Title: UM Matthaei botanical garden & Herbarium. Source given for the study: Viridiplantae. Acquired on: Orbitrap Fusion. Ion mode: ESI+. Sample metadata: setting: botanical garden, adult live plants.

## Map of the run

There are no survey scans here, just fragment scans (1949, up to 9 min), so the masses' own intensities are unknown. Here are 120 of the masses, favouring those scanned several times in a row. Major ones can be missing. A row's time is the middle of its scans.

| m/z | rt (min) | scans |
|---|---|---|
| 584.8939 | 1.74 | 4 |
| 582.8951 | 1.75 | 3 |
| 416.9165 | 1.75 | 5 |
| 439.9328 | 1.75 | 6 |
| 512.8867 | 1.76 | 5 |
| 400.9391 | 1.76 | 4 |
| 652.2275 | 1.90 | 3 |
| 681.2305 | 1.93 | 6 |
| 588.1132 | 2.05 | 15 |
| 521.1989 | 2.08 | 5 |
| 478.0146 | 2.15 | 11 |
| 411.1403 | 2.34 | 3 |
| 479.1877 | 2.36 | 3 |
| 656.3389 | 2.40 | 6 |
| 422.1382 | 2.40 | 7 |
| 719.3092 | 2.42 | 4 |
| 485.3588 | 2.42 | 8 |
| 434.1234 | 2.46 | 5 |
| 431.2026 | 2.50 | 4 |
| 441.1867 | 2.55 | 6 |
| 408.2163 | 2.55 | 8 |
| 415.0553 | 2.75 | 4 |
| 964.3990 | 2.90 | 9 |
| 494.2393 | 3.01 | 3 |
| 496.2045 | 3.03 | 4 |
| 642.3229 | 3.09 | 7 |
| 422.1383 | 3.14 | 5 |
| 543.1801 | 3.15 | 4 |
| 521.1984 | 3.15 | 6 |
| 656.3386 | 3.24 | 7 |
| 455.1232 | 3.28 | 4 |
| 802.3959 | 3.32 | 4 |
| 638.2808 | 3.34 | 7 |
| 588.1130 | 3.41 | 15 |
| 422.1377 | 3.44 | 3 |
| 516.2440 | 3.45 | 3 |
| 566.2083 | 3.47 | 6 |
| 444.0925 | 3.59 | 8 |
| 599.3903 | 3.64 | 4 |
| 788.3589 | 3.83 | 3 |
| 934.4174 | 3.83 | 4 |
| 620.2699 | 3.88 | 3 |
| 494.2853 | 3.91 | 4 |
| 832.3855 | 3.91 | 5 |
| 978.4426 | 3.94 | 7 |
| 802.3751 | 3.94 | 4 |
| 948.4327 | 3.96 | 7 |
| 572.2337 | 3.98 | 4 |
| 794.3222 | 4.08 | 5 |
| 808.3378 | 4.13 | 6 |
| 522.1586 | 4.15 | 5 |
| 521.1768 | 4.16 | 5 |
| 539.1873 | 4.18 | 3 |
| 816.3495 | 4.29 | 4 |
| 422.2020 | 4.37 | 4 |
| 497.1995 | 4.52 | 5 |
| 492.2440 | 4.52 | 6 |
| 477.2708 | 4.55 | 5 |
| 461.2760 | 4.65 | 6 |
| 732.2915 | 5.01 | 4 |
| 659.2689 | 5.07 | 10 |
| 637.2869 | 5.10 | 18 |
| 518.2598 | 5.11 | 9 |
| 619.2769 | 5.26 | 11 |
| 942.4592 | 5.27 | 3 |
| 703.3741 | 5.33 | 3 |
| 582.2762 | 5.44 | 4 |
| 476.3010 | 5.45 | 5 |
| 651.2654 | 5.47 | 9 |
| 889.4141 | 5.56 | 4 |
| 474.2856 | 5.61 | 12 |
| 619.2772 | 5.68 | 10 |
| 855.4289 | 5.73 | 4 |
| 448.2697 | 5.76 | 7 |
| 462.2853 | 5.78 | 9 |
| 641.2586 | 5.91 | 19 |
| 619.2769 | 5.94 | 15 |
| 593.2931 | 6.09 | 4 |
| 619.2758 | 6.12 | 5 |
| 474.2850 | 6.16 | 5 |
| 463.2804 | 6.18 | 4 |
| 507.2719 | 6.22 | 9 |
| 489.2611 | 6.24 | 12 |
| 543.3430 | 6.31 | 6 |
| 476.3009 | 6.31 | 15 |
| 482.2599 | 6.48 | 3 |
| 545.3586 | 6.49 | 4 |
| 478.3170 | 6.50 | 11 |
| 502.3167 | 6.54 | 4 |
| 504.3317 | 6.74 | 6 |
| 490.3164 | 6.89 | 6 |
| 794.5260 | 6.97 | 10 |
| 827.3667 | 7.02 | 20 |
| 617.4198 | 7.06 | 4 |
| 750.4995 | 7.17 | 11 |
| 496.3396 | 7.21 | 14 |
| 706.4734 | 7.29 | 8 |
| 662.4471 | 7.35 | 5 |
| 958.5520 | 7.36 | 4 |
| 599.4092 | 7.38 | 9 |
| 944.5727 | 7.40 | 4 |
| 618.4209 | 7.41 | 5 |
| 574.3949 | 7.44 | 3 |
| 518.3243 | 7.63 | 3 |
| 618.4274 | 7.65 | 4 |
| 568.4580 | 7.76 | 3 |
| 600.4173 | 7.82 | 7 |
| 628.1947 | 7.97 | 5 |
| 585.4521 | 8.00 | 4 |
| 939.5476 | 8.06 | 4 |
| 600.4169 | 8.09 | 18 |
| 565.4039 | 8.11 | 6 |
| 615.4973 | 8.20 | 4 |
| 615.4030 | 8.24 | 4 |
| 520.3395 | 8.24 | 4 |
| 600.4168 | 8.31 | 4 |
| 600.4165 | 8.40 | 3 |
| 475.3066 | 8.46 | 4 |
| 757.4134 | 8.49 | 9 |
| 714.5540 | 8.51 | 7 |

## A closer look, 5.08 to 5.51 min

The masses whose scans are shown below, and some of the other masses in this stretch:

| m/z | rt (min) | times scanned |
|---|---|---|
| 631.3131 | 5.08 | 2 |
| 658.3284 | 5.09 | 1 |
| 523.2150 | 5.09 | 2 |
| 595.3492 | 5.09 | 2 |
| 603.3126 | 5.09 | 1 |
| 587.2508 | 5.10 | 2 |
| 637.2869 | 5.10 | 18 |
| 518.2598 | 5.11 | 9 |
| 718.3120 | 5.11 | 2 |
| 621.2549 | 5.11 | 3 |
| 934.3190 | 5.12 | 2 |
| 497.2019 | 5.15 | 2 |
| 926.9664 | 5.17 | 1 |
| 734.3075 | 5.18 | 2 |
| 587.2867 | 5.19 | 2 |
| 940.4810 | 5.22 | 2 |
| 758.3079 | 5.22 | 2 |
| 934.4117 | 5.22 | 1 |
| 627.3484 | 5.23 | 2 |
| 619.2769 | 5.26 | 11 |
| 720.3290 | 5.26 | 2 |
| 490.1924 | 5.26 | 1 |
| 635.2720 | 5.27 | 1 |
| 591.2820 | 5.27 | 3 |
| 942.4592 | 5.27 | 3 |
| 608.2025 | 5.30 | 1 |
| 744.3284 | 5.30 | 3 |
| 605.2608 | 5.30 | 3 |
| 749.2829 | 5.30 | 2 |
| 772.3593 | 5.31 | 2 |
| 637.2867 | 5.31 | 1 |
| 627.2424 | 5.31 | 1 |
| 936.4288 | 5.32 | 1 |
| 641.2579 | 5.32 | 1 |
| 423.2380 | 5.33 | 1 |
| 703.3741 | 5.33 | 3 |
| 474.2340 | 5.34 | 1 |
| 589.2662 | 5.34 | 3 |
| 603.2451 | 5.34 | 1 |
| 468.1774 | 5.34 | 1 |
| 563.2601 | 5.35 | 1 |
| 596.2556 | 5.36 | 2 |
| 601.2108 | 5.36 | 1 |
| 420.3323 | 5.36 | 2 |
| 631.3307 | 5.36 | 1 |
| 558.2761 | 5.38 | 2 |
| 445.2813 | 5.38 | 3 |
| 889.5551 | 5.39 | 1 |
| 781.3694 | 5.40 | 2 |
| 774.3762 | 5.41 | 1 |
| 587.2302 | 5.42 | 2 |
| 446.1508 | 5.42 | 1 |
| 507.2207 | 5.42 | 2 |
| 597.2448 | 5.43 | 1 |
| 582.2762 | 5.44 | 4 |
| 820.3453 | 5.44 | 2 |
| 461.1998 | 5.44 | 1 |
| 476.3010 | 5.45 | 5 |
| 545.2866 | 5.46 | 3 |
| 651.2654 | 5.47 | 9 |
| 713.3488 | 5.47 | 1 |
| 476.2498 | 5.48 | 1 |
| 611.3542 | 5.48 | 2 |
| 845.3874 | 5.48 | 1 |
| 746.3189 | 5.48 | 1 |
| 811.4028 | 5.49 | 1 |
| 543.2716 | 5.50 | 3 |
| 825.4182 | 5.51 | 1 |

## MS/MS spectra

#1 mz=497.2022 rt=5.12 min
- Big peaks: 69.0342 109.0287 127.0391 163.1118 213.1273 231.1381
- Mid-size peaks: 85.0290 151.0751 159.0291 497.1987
Tentative composition C24H33O11+.
Assigned peaks:
- 69.0342 C4H5O+
- 85.0290 C4H5O2+
- 109.0287 C6H5O2+
- 127.0391 C6H7O3+
- 151.0751 C9H11O2+
- 159.0291 C6H7O5+
- 163.1118 C11H15O+
- 213.1273 C15H17O+
- 231.1381 C15H19O2+
- 497.1987 C24H33O11+ (precursor)

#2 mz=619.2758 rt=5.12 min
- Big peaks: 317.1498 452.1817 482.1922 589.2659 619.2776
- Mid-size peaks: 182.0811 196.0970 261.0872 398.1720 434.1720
Ion C33H39N4O8+, likely [M+H]+ of C33H38N4O8; structure open.
Assigned peaks:
- 182.0811 C9H12NO3+
- 196.0970 C10H14NO3+
- 261.0872 C13H13N2O4+
- 317.1498 C17H21N2O4+
- 398.1720 C21H24N3O5+
- 434.1720 C24H24N3O5+
- 452.1817 C24H26N3O6+
- 482.1922 C25H28N3O7+
- 589.2659 C32H37N4O7+ (loss of CH2O)
- 619.2776 C33H39N4O8+ (precursor)

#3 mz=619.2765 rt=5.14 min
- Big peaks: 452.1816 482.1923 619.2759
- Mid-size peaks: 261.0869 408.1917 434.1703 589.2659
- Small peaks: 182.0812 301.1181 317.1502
Ion C33H39N4O8+, likely [M+H]+ of C33H38N4O8; structure open.
Assigned peaks:
- 261.0869 C13H13N2O4+
- 317.1502 C17H21N2O4+
- 408.1917 C23H26N3O4+
- 452.1816 C24H26N3O6+
- 482.1923 C25H28N3O7+
- 589.2659 C32H37N4O7+ (loss of CH2O)
- 619.2759 C33H39N4O8+ (precursor)

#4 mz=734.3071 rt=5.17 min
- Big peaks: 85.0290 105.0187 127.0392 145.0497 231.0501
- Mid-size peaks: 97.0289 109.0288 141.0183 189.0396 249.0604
Ion C29H52NO20+, likely [M+NH4]+ of C29H48O20; structure open.
Assigned peaks:
- 85.0290 C4H5O2+
- 97.0289 C5H5O2+
- 105.0187 C3H5O4+
- 109.0288 C6H5O2+
- 127.0392 C6H7O3+
- 141.0183 C6H5O4+
- 145.0497 C6H9O4+
- 189.0396 C7H9O6+
- 231.0501 C9H11O7+
- 249.0604 C9H13O8+

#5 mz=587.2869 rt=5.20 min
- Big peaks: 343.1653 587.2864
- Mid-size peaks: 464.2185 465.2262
Ion C33H39N4O6+, likely [M+H]+ of C33H38N4O6; structure open. Class: Tetrapyrroles and derivatives.
Assigned peaks:
- 343.1653 C19H23N2O4+
- 464.2185 C26H30N3O5+
- 465.2262 C26H31N3O5+•
- 587.2864 C33H39N4O6+ (precursor)
Ranked candidates for C33H38N4O6 [M+H]+:
- 15% C=CC1=C(C)C(Cc2[nH]c(C=C3N=C(CC4NC(=O)C(C)=C4C=C)C(C)=C3CCC(=O)O)c(CCC(=O)O)c2C)NC1=O (in silico)
- 85% not listed

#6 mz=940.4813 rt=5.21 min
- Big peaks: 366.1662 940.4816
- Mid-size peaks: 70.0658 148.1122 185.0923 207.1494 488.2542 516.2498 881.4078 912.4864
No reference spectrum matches. No confident formula. Losses from the precursor: CO to 912.4864, C3H9N to 881.4078. Low-mass fragments fit 148.1122 C10H14N+.

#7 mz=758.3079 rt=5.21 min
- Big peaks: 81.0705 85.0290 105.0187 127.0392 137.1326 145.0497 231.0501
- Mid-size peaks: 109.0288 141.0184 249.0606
Ion C31H52NO20+, likely [M+NH4]+ of C31H48O20; structure open. Class: Organooxygen compounds.
Assigned peaks:
- 81.0705 C6H9+
- 85.0290 C4H5O2+
- 105.0187 C3H5O4+
- 109.0288 C6H5O2+
- 127.0392 C6H7O3+
- 137.1326 C10H17+
- 141.0184 C6H5O4+
- 145.0497 C6H9O4+
- 231.0501 C9H11O7+
- 249.0606 C9H13O8+

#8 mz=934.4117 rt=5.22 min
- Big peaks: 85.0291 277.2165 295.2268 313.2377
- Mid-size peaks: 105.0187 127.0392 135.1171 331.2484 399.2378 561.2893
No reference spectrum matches. No confident formula. Low-mass fragments fit 135.1171 C10H15+, 127.0392 C6H7O3+, 105.0187 C3H5O4+.

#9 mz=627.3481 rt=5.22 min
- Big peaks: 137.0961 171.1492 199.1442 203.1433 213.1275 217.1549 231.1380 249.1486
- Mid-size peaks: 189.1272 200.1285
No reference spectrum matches. Formula candidates: C31H51N2O11+, score 0.12. Low-mass fragments fit 171.1492 C9H19N2O+, 137.0961 C9H13O+.

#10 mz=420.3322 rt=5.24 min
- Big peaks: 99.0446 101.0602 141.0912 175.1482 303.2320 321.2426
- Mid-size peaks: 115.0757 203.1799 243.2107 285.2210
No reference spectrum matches. Formula candidates: C22H46NO6+, score 0.65. The first would be C22H42O6 as [M+NH4]+. If C22H46NO6+: fragments: 321.2426 C20H33O3+, 303.2320 C20H31O2+, 203.1799 C15H23+, 175.1482 C13H19+, 141.0912 C8H13O2+, 115.0757 C6H11O2+, 101.0602 C5H9O2+, 99.0446 C5H7O2+.

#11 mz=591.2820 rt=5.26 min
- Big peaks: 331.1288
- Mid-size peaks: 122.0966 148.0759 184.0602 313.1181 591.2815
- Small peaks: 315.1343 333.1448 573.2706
Ion C32H39N4O7+, likely [M+H]+ of C32H38N4O7; structure open.
Assigned peaks:
- 122.0966 C8H12N+
- 148.0759 C9H10NO+
- 184.0602 C8H10NO4+
- 313.1181 C17H17N2O4+
- 315.1343 C17H19N2O4+
- 331.1288 C17H19N2O5+
- 591.2815 C32H39N4O7+ (precursor)

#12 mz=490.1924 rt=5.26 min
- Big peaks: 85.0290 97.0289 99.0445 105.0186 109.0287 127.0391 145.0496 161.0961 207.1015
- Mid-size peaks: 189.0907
Ion C21H32NO12+, likely [M+NH4]+ of C21H28O12; structure open.
Assigned peaks:
- 85.0290 C4H5O2+
- 97.0289 C5H5O2+
- 99.0445 C5H7O2+
- 105.0186 C3H5O4+
- 109.0287 C6H5O2+
- 127.0391 C6H7O3+
- 145.0496 C6H9O4+
- 161.0961 C11H13O+
- 189.0907 C12H13O2+
- 207.1015 C12H15O3+

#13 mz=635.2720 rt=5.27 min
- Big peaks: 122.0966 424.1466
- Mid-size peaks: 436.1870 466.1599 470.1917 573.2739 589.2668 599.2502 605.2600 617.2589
Tentative composition C33H39N4O9+.
Assigned peaks:
- 122.0966 C8H12N+
- 424.1466 C31H20O2+•
- 436.1870 C24H26N3O5+
- 470.1917 C24H28N3O7+
- 589.2668 C32H37N4O7+ (loss of CH2O2)
- 599.2502 C33H35N4O7+ (loss of 2 H2O)
- 605.2600 C32H37N4O8+ (loss of CH2O)

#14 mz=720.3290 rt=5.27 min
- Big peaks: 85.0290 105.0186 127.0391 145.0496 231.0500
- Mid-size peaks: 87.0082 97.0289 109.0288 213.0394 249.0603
Ion C29H54NO19+, likely [M+NH4]+ of C29H50O19; structure open.
Assigned peaks:
- 85.0290 C4H5O2+
- 87.0082 C3H3O3+
- 97.0289 C5H5O2+
- 105.0186 C3H5O4+
- 109.0288 C6H5O2+
- 127.0391 C6H7O3+
- 145.0496 C6H9O4+
- 213.0394 C9H9O6+
- 231.0500 C9H11O7+
- 249.0603 C9H13O8+

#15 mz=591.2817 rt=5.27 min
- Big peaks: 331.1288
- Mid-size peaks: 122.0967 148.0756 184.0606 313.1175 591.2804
Ion C32H39N4O7+, likely [M+H]+ of C32H38N4O7; structure open.
Assigned peaks:
- 122.0967 C8H12N+
- 148.0756 C9H10NO+
- 184.0606 C8H10NO4+
- 331.1288 C17H19N2O5+
- 591.2804 C32H39N4O7+ (precursor)

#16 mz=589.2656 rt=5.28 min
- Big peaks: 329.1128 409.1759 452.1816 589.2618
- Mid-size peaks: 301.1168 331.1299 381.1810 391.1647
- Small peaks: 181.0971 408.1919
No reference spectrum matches. Formula candidates: C32H37N4O7+, score 0.14.

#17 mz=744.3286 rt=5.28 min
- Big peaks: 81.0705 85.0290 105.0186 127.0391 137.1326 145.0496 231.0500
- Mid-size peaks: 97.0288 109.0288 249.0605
Ion C31H54NO19+, likely [M+NH4]+ of C31H50O19; structure open.
Assigned peaks:
- 81.0705 C6H9+
- 85.0290 C4H5O2+
- 97.0288 C5H5O2+
- 105.0186 C3H5O4+
- 109.0288 C6H5O2+
- 127.0391 C6H7O3+
- 137.1326 C10H17+
- 145.0496 C6H9O4+
- 231.0500 C9H11O7+
- 249.0605 C9H13O8+

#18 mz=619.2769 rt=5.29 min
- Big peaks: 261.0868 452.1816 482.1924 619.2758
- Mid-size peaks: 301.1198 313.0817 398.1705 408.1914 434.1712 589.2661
Ion C33H39N4O8+, likely [M+H]+ of C33H38N4O8; structure open.
Assigned peaks:
- 261.0868 C13H13N2O4+
- 313.0817 C16H13N2O5+
- 398.1705 C21H24N3O5+
- 408.1914 C23H26N3O4+
- 434.1712 C24H24N3O5+
- 452.1816 C24H26N3O6+
- 482.1924 C25H28N3O7+
- 589.2661 C32H37N4O7+ (loss of CH2O)
- 619.2758 C33H39N4O8+ (precursor)

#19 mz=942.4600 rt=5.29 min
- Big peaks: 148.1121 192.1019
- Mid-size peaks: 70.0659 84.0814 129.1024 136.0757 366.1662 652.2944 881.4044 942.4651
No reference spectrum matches. No confident formula. Low-mass fragments fit 148.1121 C10H14N+, 136.0757 C8H10NO+, 129.1024 C6H13N2O+.

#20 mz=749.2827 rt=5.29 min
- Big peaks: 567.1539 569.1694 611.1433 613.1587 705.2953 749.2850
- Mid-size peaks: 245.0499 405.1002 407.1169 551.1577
Appears at about the same time as scan 17, and together they fit one molecule, C31H50O19, as [M+NH4]+ there and [M+Na]+ here. The ion is then C31H50NaO19+.
Assigned peaks:
- 245.0499 C6H13O10+
- 405.1002 C14H22NaO12+
- 407.1169 C14H24NaO12+
- 551.1577 C20H32NaO16+
- 567.1539 C20H32NaO17+
- 569.1694 C20H34NaO17+
- 611.1433 C21H32NaO19+
- 613.1587 C21H34NaO19+
- 705.2953 C30H50NaO17+ (loss of CO2)
- 749.2850 C31H50NaO19+ (precursor)

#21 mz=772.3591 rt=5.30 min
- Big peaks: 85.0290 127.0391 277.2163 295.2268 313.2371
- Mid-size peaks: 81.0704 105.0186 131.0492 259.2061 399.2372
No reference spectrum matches. No confident formula. Low-mass fragments fit 127.0391 C6H7O3+, 105.0186 C3H5O4+, 85.0290 C4H5O2+, 81.0704 C6H9+.

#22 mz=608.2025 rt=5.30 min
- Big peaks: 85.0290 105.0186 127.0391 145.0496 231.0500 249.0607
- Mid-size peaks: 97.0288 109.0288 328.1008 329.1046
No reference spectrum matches. Formula candidates: C34H30N3O8+, score 0.19. Low-mass fragments fit 145.0496 C6H9O4+, 127.0391 C6H7O3+, 109.0288 C6H5O2+, 105.0186 C3H5O4+, 97.0288 C5H5O2+, 85.0290 C4H5O2+.

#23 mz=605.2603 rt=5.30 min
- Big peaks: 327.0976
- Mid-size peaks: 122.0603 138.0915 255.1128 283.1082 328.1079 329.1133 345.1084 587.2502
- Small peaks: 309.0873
Ion C32H37N4O8+, likely [M+H]+ of C32H36N4O8; structure open. Class: Tetrapyrroles and derivatives.
Assigned peaks:
- 122.0603 C7H8NO+
- 138.0915 C8H12NO+
- 255.1128 C15H15N2O2+
- 283.1082 C16H15N2O3+
- 309.0873 C17H13N2O4+
- 327.0976 C17H15N2O5+
- 328.1079 C20H14N3O2+
- 329.1133 C17H17N2O5+
- 345.1084 C17H17N2O6+
- 587.2502 C32H35N4O7+ (loss of H2O)

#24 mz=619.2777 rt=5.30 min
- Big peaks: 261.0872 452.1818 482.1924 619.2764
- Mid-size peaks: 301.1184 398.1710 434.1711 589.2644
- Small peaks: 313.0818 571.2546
Ion C33H39N4O8+, likely [M+H]+ of C33H38N4O8; structure open.
Assigned peaks:
- 261.0872 C13H13N2O4+
- 301.1184 C16H17N2O4+
- 313.0818 C16H13N2O5+
- 398.1710 C21H24N3O5+
- 434.1711 C24H24N3O5+
- 452.1818 C24H26N3O6+
- 482.1924 C25H28N3O7+
- 619.2764 C33H39N4O8+ (precursor)

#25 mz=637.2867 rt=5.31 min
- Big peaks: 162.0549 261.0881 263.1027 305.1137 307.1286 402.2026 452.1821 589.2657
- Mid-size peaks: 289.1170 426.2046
Tentative composition C32H45O13+. This scan alone may not settle the call. Some main peaks are unassigned, so the spectrum may be mixed.

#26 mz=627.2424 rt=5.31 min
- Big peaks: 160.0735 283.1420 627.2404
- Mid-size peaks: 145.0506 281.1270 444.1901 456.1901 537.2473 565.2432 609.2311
Elutes with scan 23, and together they fit one molecule, C32H36N4O8, as [M+H]+ there and [M+Na]+ here. That would make the ion C32H36N4NaO8+.
Assigned peaks:
- 160.0735 C8H11NNaO+
- 281.1270 C15H18N2NaO2+
- 283.1420 C15H20N2NaO2+
- 444.1901 C24H27N3NaO4+
- 456.1901 C25H27N3NaO4+
- 537.2473 C30H34N4NaO4+ (loss of C2H2O4)
- 565.2432 C31H34N4NaO5+ (loss of CH2O3)
- 609.2311 C32H34N4NaO7+ (loss of H2O)
- 627.2404 C32H36N4NaO8+ (precursor)

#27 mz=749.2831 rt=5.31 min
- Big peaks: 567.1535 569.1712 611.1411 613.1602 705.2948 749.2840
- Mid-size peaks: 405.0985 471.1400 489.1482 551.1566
Elutes with scan 17, and together they fit one molecule, C31H50O19, as [M+NH4]+ there and [M+Na]+ here. So this ion is probably C31H50NaO19+.
Assigned peaks:
- 405.0985 C23H17O7+
- 567.1535 C20H32NaO17+
- 705.2948 C30H50NaO17+ (loss of CO2)
- 749.2840 C31H50NaO19+ (precursor)

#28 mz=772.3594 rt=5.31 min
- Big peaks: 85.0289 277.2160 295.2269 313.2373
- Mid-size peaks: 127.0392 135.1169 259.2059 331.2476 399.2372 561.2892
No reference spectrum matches. No confident formula. Low-mass fragments fit 135.1169 C10H15+, 127.0392 C6H7O3+, 85.0289 C4H5O2+.

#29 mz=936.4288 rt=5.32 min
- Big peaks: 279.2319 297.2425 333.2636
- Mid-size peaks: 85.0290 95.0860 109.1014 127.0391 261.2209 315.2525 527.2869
Tentative composition C39H70NO24+.
Assigned peaks:
- 85.0290 C4H5O2+
- 95.0860 C7H11+
- 109.1014 C8H13+
- 127.0391 C6H7O3+
- 261.2209 C18H29O+
- 279.2319 C18H31O2+
- 297.2425 C18H33O3+
- 315.2525 C18H35O4+
- 333.2636 C18H37O5+
- 527.2869 C27H43O10+

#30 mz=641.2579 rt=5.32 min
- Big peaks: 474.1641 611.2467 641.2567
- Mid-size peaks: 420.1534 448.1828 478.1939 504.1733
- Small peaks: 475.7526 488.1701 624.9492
This mass peaks at the same time as that of scan 2, and together they fit one molecule, C33H38N4O8, as [M+H]+ there and [M+Na]+ here. That would make the ion C33H38N4NaO8+.

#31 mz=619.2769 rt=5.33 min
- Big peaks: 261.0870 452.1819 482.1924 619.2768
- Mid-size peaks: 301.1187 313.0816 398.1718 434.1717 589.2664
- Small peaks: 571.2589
Ion C33H39N4O8+, likely [M+H]+ of C33H38N4O8; structure open.
Assigned peaks:
- 261.0870 C13H13N2O4+
- 301.1187 C16H17N2O4+
- 313.0816 C16H13N2O5+
- 398.1718 C21H24N3O5+
- 434.1717 C24H24N3O5+
- 452.1819 C24H26N3O6+
- 482.1924 C25H28N3O7+
- 589.2664 C32H37N4O7+ (loss of CH2O)
- 619.2768 C33H39N4O8+ (precursor)

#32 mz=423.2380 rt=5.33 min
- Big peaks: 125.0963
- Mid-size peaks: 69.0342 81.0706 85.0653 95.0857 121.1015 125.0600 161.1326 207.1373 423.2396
Tentative composition C23H35O7+.
Assigned peaks:
- 69.0342 C4H5O+
- 81.0706 C6H9+
- 85.0653 C5H9O+
- 95.0857 C7H11+
- 121.1015 C9H13+
- 125.0600 C7H9O2+
- 125.0963 C8H13O+
- 161.1326 C12H17+
- 207.1373 C13H19O2+
- 423.2396 C23H35O7+ (precursor)

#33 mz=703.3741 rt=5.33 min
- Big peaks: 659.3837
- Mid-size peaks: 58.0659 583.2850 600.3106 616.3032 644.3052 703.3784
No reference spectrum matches. Formula candidates: C44H51N2O6+, score 0.11.

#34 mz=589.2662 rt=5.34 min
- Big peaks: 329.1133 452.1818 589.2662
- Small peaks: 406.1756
Ion C32H37N4O7+, likely [M+H]+ of C32H36N4O7; structure open. This scan alone may not settle the call.
Assigned peaks:
- 329.1133 C17H17N2O5+
- 406.1756 C23H24N3O4+
- 452.1818 C24H26N3O6+
- 589.2662 C32H37N4O7+ (precursor)

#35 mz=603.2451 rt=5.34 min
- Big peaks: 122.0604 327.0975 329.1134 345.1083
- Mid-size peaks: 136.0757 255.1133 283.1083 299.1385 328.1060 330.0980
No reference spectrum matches. No confident formula. Low-mass fragments fit 136.0757 C8H10NO+, 122.0604 C7H8NO+.

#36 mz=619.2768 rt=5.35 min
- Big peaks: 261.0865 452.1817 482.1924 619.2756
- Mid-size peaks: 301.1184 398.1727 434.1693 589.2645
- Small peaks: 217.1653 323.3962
Ion C33H39N4O8+, likely [M+H]+ of C33H38N4O8; structure open.
Assigned peaks:
- 261.0865 C13H13N2O4+
- 301.1184 C16H17N2O4+
- 434.1693 C21H26N2O8+•
- 452.1817 C24H26N3O6+
- 482.1924 C25H28N3O7+
- 619.2756 C33H39N4O8+ (precursor)

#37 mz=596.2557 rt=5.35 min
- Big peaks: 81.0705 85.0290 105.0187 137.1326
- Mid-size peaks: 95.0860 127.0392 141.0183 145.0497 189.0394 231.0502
Ion C25H42NO15+, likely [M+NH4]+ of C25H38O15; structure open.
Assigned peaks:
- 81.0705 C6H9+
- 85.0290 C4H5O2+
- 95.0860 C7H11+
- 105.0187 C3H5O4+
- 127.0392 C6H7O3+
- 137.1326 C10H17+
- 141.0183 C6H5O4+
- 145.0497 C6H9O4+
- 189.0394 C7H9O6+
- 231.0502 C9H11O7+

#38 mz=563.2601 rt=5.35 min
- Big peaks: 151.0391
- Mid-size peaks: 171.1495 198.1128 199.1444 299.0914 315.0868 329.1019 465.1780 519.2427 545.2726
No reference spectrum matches. Formula candidates: C28H39N2O10+, score 0.35. Low-mass fragments fit 171.1495 C9H19N2O+.

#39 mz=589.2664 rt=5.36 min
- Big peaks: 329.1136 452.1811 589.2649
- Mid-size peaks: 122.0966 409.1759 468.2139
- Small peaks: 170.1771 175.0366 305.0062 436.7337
Ion C32H37N4O7+, likely [M+H]+ of C32H36N4O7; structure open. This scan alone may not settle the call.
Assigned peaks:
- 122.0966 C8H12N+
- 329.1136 C17H17N2O5+
- 409.1759 C23H25N2O5+
- 452.1811 C24H26N3O6+
- 468.2139 C25H30N3O6+
- 589.2649 C32H37N4O7+ (precursor)

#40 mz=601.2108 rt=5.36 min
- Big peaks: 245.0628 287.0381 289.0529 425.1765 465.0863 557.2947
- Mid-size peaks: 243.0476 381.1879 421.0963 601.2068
Comes out with scan 37, and the two masses fit one molecule, C25H38O15, as [M+NH4]+ there and [M+Na]+ here. The ion is then C25H38NaO15+.
Assigned peaks:
- 243.0476 C8H12NaO7+
- 245.0628 C8H14NaO7+
- 287.0381 C9H12NaO9+
- 289.0529 C9H14NaO9+
- 381.1879 C18H30NaO7+
- 421.0963 C14H22NaO13+
- 465.0863 C15H22NaO15+
- 601.2068 C25H38NaO15+ (precursor)

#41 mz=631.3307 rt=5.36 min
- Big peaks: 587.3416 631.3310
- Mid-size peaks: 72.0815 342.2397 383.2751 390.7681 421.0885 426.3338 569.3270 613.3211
Ion C29H52NaO13+, likely [M+Na]+ of C29H52O13; structure open.
Assigned peaks:
- 587.3416 C28H52NaO11+ (loss of CO2)
- 613.3211 C29H50NaO12+ (loss of H2O)
- 631.3310 C29H52NaO13+ (precursor)

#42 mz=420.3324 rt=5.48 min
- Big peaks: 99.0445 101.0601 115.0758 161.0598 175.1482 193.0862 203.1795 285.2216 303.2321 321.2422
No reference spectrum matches. Formula candidates: C22H46NO6+, score 0.56. The first would be C22H42O6 as [M+NH4]+. If C22H46NO6+: fragment formulas: 321.2422 C20H33O3+, 303.2321 C20H31O2+, 203.1795 C15H23+, 193.0862 C11H13O3+, 175.1482 C13H19+, 161.0598 C10H9O2+, 115.0758 C6H11O2+, 101.0601 C5H9O2+, 99.0445 C5H7O2+.

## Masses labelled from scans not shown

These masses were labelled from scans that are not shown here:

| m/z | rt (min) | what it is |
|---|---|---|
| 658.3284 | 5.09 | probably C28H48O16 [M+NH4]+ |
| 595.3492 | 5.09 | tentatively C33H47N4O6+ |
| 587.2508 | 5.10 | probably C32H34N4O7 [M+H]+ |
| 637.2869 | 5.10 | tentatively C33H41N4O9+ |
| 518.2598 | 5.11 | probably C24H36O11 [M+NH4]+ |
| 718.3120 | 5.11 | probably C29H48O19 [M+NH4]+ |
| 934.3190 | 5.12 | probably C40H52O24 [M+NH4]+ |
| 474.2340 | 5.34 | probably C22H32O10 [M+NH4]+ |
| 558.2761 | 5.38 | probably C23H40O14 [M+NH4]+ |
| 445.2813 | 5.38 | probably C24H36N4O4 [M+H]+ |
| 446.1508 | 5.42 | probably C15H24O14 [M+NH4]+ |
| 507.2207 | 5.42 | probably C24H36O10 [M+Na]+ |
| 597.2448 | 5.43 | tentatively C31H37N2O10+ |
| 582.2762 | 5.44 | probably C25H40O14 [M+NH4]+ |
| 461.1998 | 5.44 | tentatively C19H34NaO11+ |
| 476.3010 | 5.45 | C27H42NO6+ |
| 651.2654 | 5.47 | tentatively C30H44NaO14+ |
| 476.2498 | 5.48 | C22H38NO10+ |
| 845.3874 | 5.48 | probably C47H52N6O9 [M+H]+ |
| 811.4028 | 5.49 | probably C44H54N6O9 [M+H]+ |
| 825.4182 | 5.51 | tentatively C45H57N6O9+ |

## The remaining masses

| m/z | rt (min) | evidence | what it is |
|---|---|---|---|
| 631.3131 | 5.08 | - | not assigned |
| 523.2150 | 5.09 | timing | probably [M+Na]+ of the molecule that gives 518.2598 (C24H36O11) |
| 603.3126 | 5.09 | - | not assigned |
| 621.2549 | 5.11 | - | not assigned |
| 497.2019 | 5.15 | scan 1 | tentatively C24H33O11+ |
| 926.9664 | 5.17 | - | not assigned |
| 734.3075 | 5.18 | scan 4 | probably C29H48O20 [M+NH4]+ |
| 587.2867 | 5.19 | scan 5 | probably C33H38N4O6 [M+H]+ |
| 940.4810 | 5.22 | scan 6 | not assigned |
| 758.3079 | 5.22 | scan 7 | probably C31H48O20 [M+NH4]+ |
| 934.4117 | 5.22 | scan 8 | not assigned |
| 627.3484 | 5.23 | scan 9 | not assigned |
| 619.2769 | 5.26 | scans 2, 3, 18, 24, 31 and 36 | probably C33H38N4O8 [M+H]+ |
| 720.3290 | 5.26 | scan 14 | probably C29H50O19 [M+NH4]+ |
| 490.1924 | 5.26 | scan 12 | probably C21H28O12 [M+NH4]+ |
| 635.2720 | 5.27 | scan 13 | tentatively C33H39N4O9+ |
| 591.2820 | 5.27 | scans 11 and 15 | probably C32H38N4O7 [M+H]+ |
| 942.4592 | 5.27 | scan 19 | not assigned |
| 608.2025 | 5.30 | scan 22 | not assigned |
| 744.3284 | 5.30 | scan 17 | probably C31H50O19 [M+NH4]+ |
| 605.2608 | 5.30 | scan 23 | probably C32H36N4O8 [M+H]+ |
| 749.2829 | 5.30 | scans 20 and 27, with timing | probably [M+Na]+ of the molecule that gives 744.3284 (C31H50O19) |
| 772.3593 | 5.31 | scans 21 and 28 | not assigned |
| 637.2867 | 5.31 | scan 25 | tentatively C32H45O13+ (the spectrum may be mixed) |
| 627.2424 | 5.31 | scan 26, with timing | probably [M+Na]+ of the molecule that gives 605.2608 (C32H36N4O8) |
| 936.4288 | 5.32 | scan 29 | tentatively C39H70NO24+ |
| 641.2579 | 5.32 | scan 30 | tentatively C33H38N4NaO8+ |
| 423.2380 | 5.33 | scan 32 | tentatively C23H35O7+ |
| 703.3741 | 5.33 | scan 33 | not assigned |
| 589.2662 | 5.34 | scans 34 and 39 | probably C32H36N4O7 [M+H]+ |
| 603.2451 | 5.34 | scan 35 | not assigned |
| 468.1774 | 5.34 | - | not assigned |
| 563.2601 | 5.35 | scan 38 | not assigned |
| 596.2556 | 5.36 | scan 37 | probably C25H38O15 [M+NH4]+ |
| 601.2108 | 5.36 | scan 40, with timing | probably [M+Na]+ of the molecule that gives 596.2556 (C25H38O15) |
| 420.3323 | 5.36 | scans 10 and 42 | not assigned |
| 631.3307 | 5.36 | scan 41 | probably C29H52O13 [M+Na]+ |
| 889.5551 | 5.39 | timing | probably [2M+H]+ of the molecule that gives 445.2813 (C24H36N4O4) |
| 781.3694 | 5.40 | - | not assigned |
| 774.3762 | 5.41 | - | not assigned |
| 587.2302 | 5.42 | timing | probably [M+Na]+ of the molecule that gives 582.2762 (C25H40O14) |
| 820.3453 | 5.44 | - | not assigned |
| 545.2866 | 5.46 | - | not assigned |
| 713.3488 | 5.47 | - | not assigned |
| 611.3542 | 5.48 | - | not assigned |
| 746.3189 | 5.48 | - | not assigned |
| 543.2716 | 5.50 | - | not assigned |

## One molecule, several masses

- At 5.11 min, 2 masses probably come from one molecule, C24H36O11: 518.2598 [M+NH4]+ and 523.2150 [M+Na]+.
- At 5.30 min, 2 masses probably come from one molecule, C31H50O19: 744.3284 [M+NH4]+ and 749.2829 [M+Na]+.
- At 5.30 min, 2 masses probably come from one molecule, C32H36N4O8: 605.2608 [M+H]+ and 627.2424 [M+Na]+.
- At 5.36 min, 2 masses probably come from one molecule, C25H38O15: 596.2556 [M+NH4]+ and 601.2108 [M+Na]+.
- At 5.38 min, 2 masses probably come from one molecule, C24H36N4O4: 445.2813 [M+H]+ and 889.5551 [2M+H]+.
- At 5.44 min, 2 masses probably come from one molecule, C25H40O14: 582.2762 [M+NH4]+ and 587.2302 [M+Na]+.